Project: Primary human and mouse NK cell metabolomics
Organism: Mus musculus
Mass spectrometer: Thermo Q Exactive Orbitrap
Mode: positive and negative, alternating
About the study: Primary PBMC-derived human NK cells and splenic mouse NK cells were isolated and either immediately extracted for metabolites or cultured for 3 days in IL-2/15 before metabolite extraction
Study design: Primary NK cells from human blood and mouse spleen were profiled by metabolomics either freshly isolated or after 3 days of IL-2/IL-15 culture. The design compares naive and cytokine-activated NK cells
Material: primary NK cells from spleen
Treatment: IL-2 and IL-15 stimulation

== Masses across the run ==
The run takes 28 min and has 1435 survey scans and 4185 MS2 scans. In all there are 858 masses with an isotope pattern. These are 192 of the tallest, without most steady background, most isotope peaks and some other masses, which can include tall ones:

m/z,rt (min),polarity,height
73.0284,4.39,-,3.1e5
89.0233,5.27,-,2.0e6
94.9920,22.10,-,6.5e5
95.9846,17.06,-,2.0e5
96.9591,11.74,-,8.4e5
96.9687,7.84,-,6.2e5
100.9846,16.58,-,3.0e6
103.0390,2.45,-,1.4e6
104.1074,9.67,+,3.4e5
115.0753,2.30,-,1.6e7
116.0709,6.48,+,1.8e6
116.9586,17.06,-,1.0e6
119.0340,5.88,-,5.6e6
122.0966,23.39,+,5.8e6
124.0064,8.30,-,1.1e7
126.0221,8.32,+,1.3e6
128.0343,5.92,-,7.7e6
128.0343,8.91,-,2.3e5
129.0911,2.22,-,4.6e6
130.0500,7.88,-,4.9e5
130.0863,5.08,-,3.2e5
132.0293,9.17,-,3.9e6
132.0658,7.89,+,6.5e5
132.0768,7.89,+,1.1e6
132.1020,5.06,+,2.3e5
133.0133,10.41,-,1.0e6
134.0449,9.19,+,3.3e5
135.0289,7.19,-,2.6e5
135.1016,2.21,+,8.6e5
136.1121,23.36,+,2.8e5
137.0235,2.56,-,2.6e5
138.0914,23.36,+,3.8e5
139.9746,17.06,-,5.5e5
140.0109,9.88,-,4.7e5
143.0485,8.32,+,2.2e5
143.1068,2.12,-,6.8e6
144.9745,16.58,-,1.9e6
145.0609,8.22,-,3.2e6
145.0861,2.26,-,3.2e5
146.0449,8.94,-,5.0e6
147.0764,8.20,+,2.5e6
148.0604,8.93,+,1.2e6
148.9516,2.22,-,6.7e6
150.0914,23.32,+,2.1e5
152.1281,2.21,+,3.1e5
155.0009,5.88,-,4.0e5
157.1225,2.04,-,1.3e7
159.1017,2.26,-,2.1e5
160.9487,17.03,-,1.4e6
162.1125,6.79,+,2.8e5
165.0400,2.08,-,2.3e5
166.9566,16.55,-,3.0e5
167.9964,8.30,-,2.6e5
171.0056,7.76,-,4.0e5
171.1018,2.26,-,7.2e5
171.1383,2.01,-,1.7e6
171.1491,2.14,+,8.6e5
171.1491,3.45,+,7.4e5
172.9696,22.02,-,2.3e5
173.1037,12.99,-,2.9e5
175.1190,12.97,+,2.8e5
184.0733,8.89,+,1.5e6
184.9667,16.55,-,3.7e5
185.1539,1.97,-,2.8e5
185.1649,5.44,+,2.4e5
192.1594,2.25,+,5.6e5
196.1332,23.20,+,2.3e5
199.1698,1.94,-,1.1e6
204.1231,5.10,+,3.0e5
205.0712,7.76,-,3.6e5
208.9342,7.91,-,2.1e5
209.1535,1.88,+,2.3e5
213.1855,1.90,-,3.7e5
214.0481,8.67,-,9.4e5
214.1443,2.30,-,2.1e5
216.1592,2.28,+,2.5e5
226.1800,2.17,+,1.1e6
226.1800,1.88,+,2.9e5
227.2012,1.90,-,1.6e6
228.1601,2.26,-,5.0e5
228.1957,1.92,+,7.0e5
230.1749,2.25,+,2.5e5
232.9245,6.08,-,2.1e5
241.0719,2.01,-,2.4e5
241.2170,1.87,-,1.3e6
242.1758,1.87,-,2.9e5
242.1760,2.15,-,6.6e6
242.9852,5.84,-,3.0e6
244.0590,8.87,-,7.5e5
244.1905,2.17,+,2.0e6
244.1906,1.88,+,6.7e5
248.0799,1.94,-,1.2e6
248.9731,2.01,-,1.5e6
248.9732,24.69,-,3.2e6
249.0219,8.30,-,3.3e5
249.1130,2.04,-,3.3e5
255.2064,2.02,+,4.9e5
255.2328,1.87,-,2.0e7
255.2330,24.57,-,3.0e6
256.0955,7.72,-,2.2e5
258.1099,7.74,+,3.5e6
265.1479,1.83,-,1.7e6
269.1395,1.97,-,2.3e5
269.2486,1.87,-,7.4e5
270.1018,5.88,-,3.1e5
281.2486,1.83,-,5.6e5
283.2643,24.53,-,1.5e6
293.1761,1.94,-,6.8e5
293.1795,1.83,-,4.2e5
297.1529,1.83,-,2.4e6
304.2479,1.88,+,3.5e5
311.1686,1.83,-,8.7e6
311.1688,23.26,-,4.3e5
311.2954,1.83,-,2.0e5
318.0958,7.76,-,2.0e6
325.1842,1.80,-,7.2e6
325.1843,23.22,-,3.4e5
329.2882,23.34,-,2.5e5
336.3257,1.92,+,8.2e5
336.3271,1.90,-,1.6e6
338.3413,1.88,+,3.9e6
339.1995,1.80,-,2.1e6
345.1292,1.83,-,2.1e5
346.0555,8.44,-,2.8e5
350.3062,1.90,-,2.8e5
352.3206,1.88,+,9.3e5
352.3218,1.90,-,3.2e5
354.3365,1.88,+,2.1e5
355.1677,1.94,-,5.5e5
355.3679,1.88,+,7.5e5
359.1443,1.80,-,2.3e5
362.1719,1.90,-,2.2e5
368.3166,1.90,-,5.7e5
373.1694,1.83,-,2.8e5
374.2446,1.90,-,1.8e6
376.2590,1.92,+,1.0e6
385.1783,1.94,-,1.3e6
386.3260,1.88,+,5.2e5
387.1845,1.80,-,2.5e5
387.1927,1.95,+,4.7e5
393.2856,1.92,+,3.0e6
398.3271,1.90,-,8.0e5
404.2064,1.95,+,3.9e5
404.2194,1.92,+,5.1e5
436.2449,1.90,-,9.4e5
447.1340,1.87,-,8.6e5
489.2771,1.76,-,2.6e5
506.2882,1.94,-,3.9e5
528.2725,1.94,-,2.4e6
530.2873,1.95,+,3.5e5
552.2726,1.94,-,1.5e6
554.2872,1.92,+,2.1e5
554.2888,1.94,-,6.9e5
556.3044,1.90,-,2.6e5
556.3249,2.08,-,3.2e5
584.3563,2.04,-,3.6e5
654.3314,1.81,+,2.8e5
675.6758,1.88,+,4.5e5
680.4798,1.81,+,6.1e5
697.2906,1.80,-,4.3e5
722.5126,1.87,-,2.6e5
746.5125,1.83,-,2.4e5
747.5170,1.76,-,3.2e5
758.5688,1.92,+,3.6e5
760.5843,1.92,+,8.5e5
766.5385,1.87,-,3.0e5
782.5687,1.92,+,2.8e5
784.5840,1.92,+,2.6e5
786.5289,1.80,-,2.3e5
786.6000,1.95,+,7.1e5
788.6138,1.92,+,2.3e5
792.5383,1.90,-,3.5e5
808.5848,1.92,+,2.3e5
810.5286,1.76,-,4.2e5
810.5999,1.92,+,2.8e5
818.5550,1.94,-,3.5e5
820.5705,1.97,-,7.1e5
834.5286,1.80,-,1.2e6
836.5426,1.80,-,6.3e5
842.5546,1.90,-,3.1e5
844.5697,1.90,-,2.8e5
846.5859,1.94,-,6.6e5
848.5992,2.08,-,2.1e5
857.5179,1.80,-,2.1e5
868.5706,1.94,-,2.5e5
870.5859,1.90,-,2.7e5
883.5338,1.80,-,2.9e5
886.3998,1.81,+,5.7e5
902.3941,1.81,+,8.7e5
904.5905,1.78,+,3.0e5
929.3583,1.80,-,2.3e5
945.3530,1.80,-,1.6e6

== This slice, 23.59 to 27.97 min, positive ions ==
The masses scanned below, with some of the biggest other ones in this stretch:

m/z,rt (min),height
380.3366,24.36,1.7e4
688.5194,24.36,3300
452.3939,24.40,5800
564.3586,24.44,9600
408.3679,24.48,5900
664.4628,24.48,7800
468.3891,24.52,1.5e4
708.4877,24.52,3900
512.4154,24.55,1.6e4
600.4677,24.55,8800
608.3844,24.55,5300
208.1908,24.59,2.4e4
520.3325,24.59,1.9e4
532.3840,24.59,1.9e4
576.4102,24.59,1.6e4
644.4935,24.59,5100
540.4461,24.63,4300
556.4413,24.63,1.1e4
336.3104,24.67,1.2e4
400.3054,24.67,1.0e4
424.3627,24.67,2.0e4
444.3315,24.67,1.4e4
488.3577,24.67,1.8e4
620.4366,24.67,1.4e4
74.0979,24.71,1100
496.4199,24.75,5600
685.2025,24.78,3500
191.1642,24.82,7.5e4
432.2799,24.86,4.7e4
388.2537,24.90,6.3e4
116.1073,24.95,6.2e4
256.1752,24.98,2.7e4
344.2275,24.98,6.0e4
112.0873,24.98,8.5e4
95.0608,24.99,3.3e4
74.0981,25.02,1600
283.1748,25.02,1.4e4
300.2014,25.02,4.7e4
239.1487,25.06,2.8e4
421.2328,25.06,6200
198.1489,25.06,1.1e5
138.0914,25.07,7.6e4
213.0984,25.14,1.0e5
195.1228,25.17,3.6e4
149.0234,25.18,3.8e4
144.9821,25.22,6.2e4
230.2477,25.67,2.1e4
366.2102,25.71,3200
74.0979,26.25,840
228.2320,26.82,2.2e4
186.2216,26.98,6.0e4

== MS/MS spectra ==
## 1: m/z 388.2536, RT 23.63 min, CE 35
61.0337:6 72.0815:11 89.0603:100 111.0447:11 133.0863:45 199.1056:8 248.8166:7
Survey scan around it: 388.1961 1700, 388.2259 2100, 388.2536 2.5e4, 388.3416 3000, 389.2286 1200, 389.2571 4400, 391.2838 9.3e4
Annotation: Ranked ion formulas (unconfirmed): C20H38NO4S+ 0.21. Fragments with one fitting formula: 89.0603 C4H9O2+, 72.0815 C4H10N+.

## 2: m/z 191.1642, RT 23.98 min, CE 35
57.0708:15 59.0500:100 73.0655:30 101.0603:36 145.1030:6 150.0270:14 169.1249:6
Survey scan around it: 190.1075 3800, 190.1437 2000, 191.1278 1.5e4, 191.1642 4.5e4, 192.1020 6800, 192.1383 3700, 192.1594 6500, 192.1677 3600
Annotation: Likely formula C10H22O3 ([M+H]+, ion C10H23O3+). Estimated probability 0.93. Likely class: Organooxygen compounds.
Structure candidates for C10H22O3 [M+H]+, most likely first: 1-(1-butoxypropan-2-yloxy)propan-2-ol, CCCCOCC(C)OCC(C)O: 17% | 3-(3-butoxypropoxy)propan-1-ol, CCCCOCCCOCCCO (in silico): 3% | other: 80%
Assigned peaks: 101.0603 C5H9O2+ | 73.0655 C4H9O+ | 59.0500 C3H7O+ | 57.0708 C4H9+

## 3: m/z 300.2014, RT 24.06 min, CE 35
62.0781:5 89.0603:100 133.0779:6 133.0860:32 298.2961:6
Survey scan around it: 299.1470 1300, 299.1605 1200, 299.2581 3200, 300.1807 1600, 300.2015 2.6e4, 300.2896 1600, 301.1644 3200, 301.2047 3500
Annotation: Likely Hexaethylene glycol, OCCOCCOCCOCCOCCOCCO or a close isomer (C12H26O7, [M+NH4]+). Estimated probability 0.78.
Structure candidates for C12H26O7 [M+NH4]+, most likely first: Hexaethylene glycol, OCCOCCOCCOCCOCCOCCO: 48% | other: 52%
Assigned peaks: 133.0860 C6H13O3+ | 89.0603 C4H9O2+

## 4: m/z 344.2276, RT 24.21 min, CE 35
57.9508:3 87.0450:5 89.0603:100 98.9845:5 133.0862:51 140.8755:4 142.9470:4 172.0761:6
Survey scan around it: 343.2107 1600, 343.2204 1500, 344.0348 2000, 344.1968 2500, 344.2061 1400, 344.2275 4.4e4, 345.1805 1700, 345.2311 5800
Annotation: C14H30O8, seen as [M+NH4]+; assigned to heptaethylene glycol, OCCOCCOCCOCCOCCOCCOCCO. Estimated probability 0.92. Likely class: Organooxygen compounds.
Structure candidates for C14H30O8 [M+NH4]+, most likely first: heptaethylene glycol, OCCOCCOCCOCCOCCOCCOCCO: 92% | other: 8%
Assigned peaks: 133.0862 C6H13O3+ | 89.0603 C4H9O2+ | 87.0450 C4H7O2+

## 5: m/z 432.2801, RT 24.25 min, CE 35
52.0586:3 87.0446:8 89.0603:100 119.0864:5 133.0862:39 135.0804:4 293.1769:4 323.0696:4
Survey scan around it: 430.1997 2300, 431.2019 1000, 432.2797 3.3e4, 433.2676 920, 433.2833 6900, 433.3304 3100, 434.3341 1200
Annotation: [M+NH4]+ of C18H38O10, probably Nonaethylene glycol, OCCOCCOCCOCCOCCOCCOCCOCCOCCO. Estimated probability 0.84. Likely class: Organooxygen compounds.
Structure candidates for C18H38O10 [M+NH4]+, most likely first: Nonaethylene glycol, OCCOCCOCCOCCOCCOCCOCCOCCOCCO: 84% | other: 16%
Assigned peaks: 133.0862 C6H13O3+ | 119.0864 C9H11+ | 89.0603 C4H9O2+ | 87.0446 C4H7O2+

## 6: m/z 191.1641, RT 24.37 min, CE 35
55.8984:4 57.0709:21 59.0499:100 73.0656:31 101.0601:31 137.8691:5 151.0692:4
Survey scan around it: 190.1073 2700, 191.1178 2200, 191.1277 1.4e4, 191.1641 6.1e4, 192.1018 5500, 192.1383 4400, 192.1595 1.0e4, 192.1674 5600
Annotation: Likely formula C10H22O3 ([M+H]+, ion C10H23O3+). Estimated probability 0.92. Likely class: Organooxygen compounds.
Structure candidates for C10H22O3 [M+H]+, most likely first: 1-(1-butoxypropan-2-yloxy)propan-2-ol, CCCCOCC(C)OCC(C)O: 17% | 3-(3-butoxypropoxy)propan-1-ol, CCCCOCCCOCCCO (in silico): 3% | other: 80%
Assigned peaks: 101.0601 C5H9O2+ | 73.0656 C4H9O+ | 59.0499 C3H7O+ | 57.0709 C4H9+

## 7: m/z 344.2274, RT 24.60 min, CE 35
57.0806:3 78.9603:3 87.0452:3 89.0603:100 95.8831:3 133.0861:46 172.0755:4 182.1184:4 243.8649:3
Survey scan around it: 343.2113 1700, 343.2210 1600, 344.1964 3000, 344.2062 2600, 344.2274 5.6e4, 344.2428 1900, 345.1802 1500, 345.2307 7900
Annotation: C14H30O8, seen as [M+NH4]+; assigned to heptaethylene glycol, OCCOCCOCCOCCOCCOCCOCCO. Estimated probability 0.92. Likely class: Organooxygen compounds.
Structure candidates for C14H30O8 [M+NH4]+, most likely first: heptaethylene glycol, OCCOCCOCCOCCOCCOCCOCCO: 92% | other: 8%
Assigned peaks: 133.0861 C6H13O3+ | 89.0603 C4H9O2+

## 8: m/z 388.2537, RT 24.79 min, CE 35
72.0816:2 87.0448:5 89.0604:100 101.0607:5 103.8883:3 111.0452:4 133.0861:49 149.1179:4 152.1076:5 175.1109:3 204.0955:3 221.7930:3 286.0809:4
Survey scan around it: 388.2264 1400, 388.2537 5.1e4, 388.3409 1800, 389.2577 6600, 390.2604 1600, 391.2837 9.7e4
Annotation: [M+NH4]+ of C16H34O9, probably Octaethylene glycol, OCCOCCOCCOCCOCCOCCOCCOCCO. Estimated probability 0.89. Likely class: Organooxygen compounds.
Structure candidates for C16H34O9 [M+NH4]+, most likely first: Octaethylene glycol, OCCOCCOCCOCCOCCOCCOCCOCCO: 89% | other: 11%
Assigned peaks: 152.1076 C9H14NO+ | 133.0861 C6H13O3+ | 111.0452 C6H7O2+ | 101.0607 C5H9O2+ | 89.0604 C4H9O2+ | 87.0448 C4H7O2+

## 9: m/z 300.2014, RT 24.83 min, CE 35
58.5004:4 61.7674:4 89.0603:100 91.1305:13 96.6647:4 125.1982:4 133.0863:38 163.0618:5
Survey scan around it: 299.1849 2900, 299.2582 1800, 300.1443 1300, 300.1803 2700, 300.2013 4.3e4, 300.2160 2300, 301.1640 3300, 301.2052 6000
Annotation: Ion formula probably C12H30NO7+. Estimated probability 0.51.
Structure candidates for C12H26O7 [M+NH4]+, most likely first: Hexaethylene glycol, OCCOCCOCCOCCOCCOCCO: 48% | other: 52%
Assigned peaks: 163.0618 C6H11O5+ | 133.0863 C6H13O3+ | 89.0603 C4H9O2+

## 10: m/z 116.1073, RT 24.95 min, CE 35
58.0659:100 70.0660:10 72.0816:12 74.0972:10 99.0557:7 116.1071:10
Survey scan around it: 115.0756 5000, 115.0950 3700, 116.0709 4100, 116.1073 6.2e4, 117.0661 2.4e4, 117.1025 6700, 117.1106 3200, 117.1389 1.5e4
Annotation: Ion formula C6H14NO+; adduct and structure open. Estimated probability 0.99.
Assigned peaks: 116.1071 precursor | 74.0972 C4H12N+ (loss of C2H2O) | 72.0816 C4H10N+ (loss of C2H4O) | 70.0660 C4H8N+ (loss of C2H6O) | 58.0659 C3H8N+ (loss of C3H6O)

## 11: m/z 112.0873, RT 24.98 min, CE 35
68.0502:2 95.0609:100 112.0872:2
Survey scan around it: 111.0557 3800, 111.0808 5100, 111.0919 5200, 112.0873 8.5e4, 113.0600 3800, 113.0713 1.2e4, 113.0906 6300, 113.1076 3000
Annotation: Histamine, NCCc1c[nH]cn1 or a close isomer (C5H9N3, [M+H]+). Estimated probability 0.93. Likely class: Organonitrogen compounds.
Structure candidates for C5H9N3 [M+H]+, most likely first: Histamine, NCCc1c[nH]cn1: 48% | other: 52%
Assigned peaks: 112.0872 precursor | 95.0609 C5H7N2+ (loss of NH3)

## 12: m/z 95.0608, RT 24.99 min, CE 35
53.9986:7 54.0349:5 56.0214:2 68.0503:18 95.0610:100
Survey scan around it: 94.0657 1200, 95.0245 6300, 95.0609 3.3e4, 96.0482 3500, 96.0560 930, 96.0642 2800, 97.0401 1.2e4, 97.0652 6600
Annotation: Likely formula C5H6N2 ([M+H]+, ion C5H7N2+). Estimated probability 0.74.
Structure candidates for C5H6N2 [M+H]+, most likely first: 2-methylpyrazine, Cc1cnccn1: 26% | other: 74%
Assigned peaks: 95.0610 precursor | 68.0503 C4H6N+ (loss of HCN) | 54.0349 C3H4N+ (loss of C2H3N)

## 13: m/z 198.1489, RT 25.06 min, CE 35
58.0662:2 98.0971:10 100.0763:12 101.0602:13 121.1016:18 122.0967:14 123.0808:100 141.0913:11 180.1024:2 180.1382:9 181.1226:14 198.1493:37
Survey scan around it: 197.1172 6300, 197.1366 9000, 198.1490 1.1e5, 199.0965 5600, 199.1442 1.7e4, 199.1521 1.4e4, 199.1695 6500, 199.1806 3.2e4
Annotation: Ion formula C11H20NO2+; adduct and structure open. Estimated probability 1.00.
Assigned peaks: 198.1493 precursor | 181.1226 C11H17O2+ (loss of NH3) | 180.1382 C11H18NO+ (loss of H2O) | 141.0913 C8H13O2+ (loss of C3H7N) | 123.0808 C8H11O+ (loss of C3H9NO) | 122.0967 C8H12N+ (loss of C3H8O2) | 121.1016 C9H13+ (loss of C2H7NO2) | 101.0602 C5H9O2+ (loss of C6H11N) | 100.0763 C5H10NO+ (loss of C6H10O) | 98.0971 C6H12N+

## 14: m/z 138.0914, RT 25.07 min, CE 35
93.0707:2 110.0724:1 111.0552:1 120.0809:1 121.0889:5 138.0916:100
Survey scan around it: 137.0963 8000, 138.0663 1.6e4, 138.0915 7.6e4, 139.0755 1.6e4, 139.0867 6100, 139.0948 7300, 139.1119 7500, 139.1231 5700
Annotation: Likely formula C8H11NO ([M+H]+, ion C8H12NO+). Estimated probability 0.89.
Structure candidates for C8H11NO [M+H]+, most likely first: CC1=CCC(C=NO)=CC1: 26% | other: 74%
Assigned peaks: 138.0916 precursor | 120.0809 C8H10N+ (loss of H2O) | 93.0707 C7H9+ (loss of CH3NO)

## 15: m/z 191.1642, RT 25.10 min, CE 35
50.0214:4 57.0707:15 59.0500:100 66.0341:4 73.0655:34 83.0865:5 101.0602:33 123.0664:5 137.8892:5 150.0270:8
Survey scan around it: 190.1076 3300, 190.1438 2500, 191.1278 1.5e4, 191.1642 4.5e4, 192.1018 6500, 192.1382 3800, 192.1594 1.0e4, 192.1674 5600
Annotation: Likely formula C10H22O3 ([M+H]+, ion C10H23O3+). Estimated probability 0.92. Likely class: Organooxygen compounds.
Structure candidates for C10H22O3 [M+H]+, most likely first: 1-(1-butoxypropan-2-yloxy)propan-2-ol, CCCCOCC(C)OCC(C)O: 17% | 3-(3-butoxypropoxy)propan-1-ol, CCCCOCCCOCCCO (in silico): 3% | other: 80%
Assigned peaks: 101.0602 C5H9O2+ | 83.0865 C6H11+ | 73.0655 C4H9O+ | 59.0500 C3H7O+ | 57.0707 C4H9+

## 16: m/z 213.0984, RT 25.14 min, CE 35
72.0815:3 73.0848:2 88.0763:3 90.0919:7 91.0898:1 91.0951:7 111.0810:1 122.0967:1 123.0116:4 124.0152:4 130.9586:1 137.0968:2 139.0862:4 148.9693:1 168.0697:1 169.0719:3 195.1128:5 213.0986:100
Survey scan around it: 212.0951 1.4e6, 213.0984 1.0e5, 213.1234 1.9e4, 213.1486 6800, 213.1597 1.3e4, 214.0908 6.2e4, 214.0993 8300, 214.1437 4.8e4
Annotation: Ion formula C7H18NO4S+; adduct and structure open. The selected precursor is its M+1 isotope peak.

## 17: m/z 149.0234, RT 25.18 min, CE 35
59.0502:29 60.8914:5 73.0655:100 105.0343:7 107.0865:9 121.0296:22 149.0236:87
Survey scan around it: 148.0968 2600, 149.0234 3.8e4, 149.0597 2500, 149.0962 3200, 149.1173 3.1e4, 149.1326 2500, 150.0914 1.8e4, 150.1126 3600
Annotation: Ion formula C8H5O3+; adduct and structure open. The spectrum may be mixed.

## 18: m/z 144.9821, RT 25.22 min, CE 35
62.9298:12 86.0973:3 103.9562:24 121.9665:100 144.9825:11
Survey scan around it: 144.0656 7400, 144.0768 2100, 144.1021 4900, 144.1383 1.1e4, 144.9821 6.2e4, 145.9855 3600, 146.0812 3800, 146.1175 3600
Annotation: Likely inorganic or metal-containing ion. Estimated probability 0.80.

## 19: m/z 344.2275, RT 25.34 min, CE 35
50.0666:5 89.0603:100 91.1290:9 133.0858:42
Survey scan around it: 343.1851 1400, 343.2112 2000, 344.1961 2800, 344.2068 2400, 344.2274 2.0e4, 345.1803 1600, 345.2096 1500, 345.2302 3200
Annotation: C14H30O8, seen as [M+NH4]+; assigned to heptaethylene glycol, OCCOCCOCCOCCOCCOCCOCCO. Estimated probability 0.97.
Structure candidates for C14H30O8 [M+NH4]+, most likely first: heptaethylene glycol, OCCOCCOCCOCCOCCOCCOCCO: 97% | other: 3%
Assigned peaks: 133.0858 C6H13O3+ | 89.0603 C4H9O2+

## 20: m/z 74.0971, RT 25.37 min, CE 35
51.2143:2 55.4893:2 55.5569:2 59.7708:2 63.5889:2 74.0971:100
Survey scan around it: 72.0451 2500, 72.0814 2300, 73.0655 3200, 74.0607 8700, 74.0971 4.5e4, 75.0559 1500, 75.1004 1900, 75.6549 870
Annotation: Ion formula probably C4H12N+. May be an in-source fragment.

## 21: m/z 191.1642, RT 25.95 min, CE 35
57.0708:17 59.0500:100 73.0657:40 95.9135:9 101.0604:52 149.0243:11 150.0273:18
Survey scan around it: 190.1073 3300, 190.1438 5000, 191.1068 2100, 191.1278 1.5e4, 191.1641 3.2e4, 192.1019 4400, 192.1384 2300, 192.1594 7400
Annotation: Likely formula C10H22O3 ([M+H]+, ion C10H23O3+). Estimated probability 0.94. Likely class: Organooxygen compounds.
Structure candidates for C10H22O3 [M+H]+, most likely first: 1-(1-butoxypropan-2-yloxy)propan-2-ol, CCCCOCC(C)OCC(C)O: 17% | 3-(3-butoxypropoxy)propan-1-ol, CCCCOCCCOCCCO (in silico): 3% | other: 80%
Assigned peaks: 101.0604 C5H9O2+ | 73.0657 C4H9O+ | 59.0500 C3H7O+ | 57.0708 C4H9+

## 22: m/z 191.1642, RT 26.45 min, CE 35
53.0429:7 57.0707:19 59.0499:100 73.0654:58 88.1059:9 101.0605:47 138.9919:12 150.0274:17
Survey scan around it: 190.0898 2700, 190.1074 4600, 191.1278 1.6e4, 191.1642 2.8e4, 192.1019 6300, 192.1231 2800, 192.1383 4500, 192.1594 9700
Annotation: Likely formula C10H22O3 ([M+H]+, ion C10H23O3+). Estimated probability 0.92. Likely class: Organooxygen compounds.
Structure candidates for C10H22O3 [M+H]+, most likely first: 1-(1-butoxypropan-2-yloxy)propan-2-ol, CCCCOCC(C)OCC(C)O: 17% | 3-(3-butoxypropoxy)propan-1-ol, CCCCOCCCOCCCO (in silico): 3% | other: 80%
Assigned peaks: 101.0605 C5H9O2+ | 73.0654 C4H9O+ | 59.0499 C3H7O+ | 57.0707 C4H9+

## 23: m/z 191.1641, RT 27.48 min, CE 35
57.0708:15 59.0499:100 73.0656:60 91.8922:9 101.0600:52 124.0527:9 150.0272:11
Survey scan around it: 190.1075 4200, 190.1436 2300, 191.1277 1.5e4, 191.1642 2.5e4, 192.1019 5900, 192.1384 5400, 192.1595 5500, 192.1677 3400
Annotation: Likely formula C10H22O3 ([M+H]+, ion C10H23O3+). Estimated probability 0.92. Likely class: Organooxygen compounds.
Structure candidates for C10H22O3 [M+H]+, most likely first: 1-(1-butoxypropan-2-yloxy)propan-2-ol, CCCCOCC(C)OCC(C)O: 17% | 3-(3-butoxypropoxy)propan-1-ol, CCCCOCCCOCCCO (in silico): 3% | other: 80%
Assigned peaks: 101.0600 C5H9O2+ | 73.0656 C4H9O+ | 59.0499 C3H7O+ | 57.0708 C4H9+

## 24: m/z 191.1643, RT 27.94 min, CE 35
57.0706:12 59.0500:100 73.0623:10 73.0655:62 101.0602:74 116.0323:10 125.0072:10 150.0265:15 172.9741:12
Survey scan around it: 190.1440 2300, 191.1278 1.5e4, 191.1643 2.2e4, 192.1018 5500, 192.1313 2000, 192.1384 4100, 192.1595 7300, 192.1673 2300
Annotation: Ion formula probably C10H23O3+. Estimated probability 0.87.
Structure candidates for C10H22O3 [M+H]+, most likely first: 3-(3-butoxypropoxy)propan-1-ol, CCCCOCCCOCCCO (in silico): 12% | CC(C)OCCCCOCCCO (in silico): 4% | other: 84%
Assigned peaks: 101.0602 C5H9O2+ | 73.0655 C4H9O+ | 59.0500 C3H7O+ | 57.0706 C4H9+

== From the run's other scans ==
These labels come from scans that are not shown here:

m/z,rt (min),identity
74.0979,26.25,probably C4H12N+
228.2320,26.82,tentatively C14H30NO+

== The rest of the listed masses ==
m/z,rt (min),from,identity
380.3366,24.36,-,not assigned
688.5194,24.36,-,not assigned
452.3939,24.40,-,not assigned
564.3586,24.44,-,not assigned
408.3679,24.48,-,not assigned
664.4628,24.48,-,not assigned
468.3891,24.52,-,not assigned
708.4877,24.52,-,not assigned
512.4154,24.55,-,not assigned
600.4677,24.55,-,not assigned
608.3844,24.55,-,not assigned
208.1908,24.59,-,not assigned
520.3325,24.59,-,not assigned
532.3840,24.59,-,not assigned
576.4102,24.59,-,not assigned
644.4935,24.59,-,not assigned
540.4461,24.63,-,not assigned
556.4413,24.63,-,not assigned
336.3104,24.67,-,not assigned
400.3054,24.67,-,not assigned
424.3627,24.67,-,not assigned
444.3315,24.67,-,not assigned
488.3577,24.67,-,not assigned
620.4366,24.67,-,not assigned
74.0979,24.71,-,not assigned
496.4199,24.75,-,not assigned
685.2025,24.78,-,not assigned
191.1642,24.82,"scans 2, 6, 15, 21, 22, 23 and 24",probably C10H22O3 [M+H]+
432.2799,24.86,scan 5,"likely Nonaethylene glycol, C18H38O10 [M+NH4]+, usually a lab contaminant"
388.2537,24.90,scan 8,"likely Octaethylene glycol, C16H34O9 [M+NH4]+, usually a lab contaminant"
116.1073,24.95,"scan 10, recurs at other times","C6H14NO+ (perhaps background, or a peak's tail)"
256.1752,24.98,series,"probably a PEG-type polymer or detergent, one of a series with steps of C2H4O"
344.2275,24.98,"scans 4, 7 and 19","heptaethylene glycol, C14H30O8 [M+NH4]+, usually a lab contaminant"
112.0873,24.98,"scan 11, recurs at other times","Histamine or an isomer, C5H9N3 [M+H]+ (perhaps background, or a peak's tail)"
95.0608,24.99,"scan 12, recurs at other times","probably C5H6N2 [M+H]+ (perhaps background, or a peak's tail)"
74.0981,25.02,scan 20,tentatively C4H12N+
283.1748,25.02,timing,"probably [M+H]+ of the molecule that gives 300.2014 (likely Hexaethylene glycol or an isomer), usually a lab contaminant"
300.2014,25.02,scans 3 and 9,"likely Hexaethylene glycol or an isomer, C12H26O7 [M+NH4]+, usually a lab contaminant"
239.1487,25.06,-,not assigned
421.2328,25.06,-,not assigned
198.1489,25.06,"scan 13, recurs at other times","C11H20NO2+ (perhaps background, or a peak's tail)"
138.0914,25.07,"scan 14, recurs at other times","probably C8H11NO [M+H]+ (perhaps background, or a peak's tail)"
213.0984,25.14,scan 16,perhaps an isotope peak of C7H18NO4S+
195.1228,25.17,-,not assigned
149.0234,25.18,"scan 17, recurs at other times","probably C8H5O3+ (the spectrum may be mixed) (perhaps background, or a peak's tail)"
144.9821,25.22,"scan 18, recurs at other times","probably an inorganic or metal-containing ion (perhaps background, or a peak's tail)"
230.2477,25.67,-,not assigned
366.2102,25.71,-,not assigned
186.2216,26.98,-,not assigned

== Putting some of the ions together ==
- At 25.02 min, 2 masses probably come from one molecule, likely Hexaethylene glycol or an isomer (C12H26O7), usually a lab contaminant: 300.2014 [M+NH4]+ and 283.1748 [M+H]+.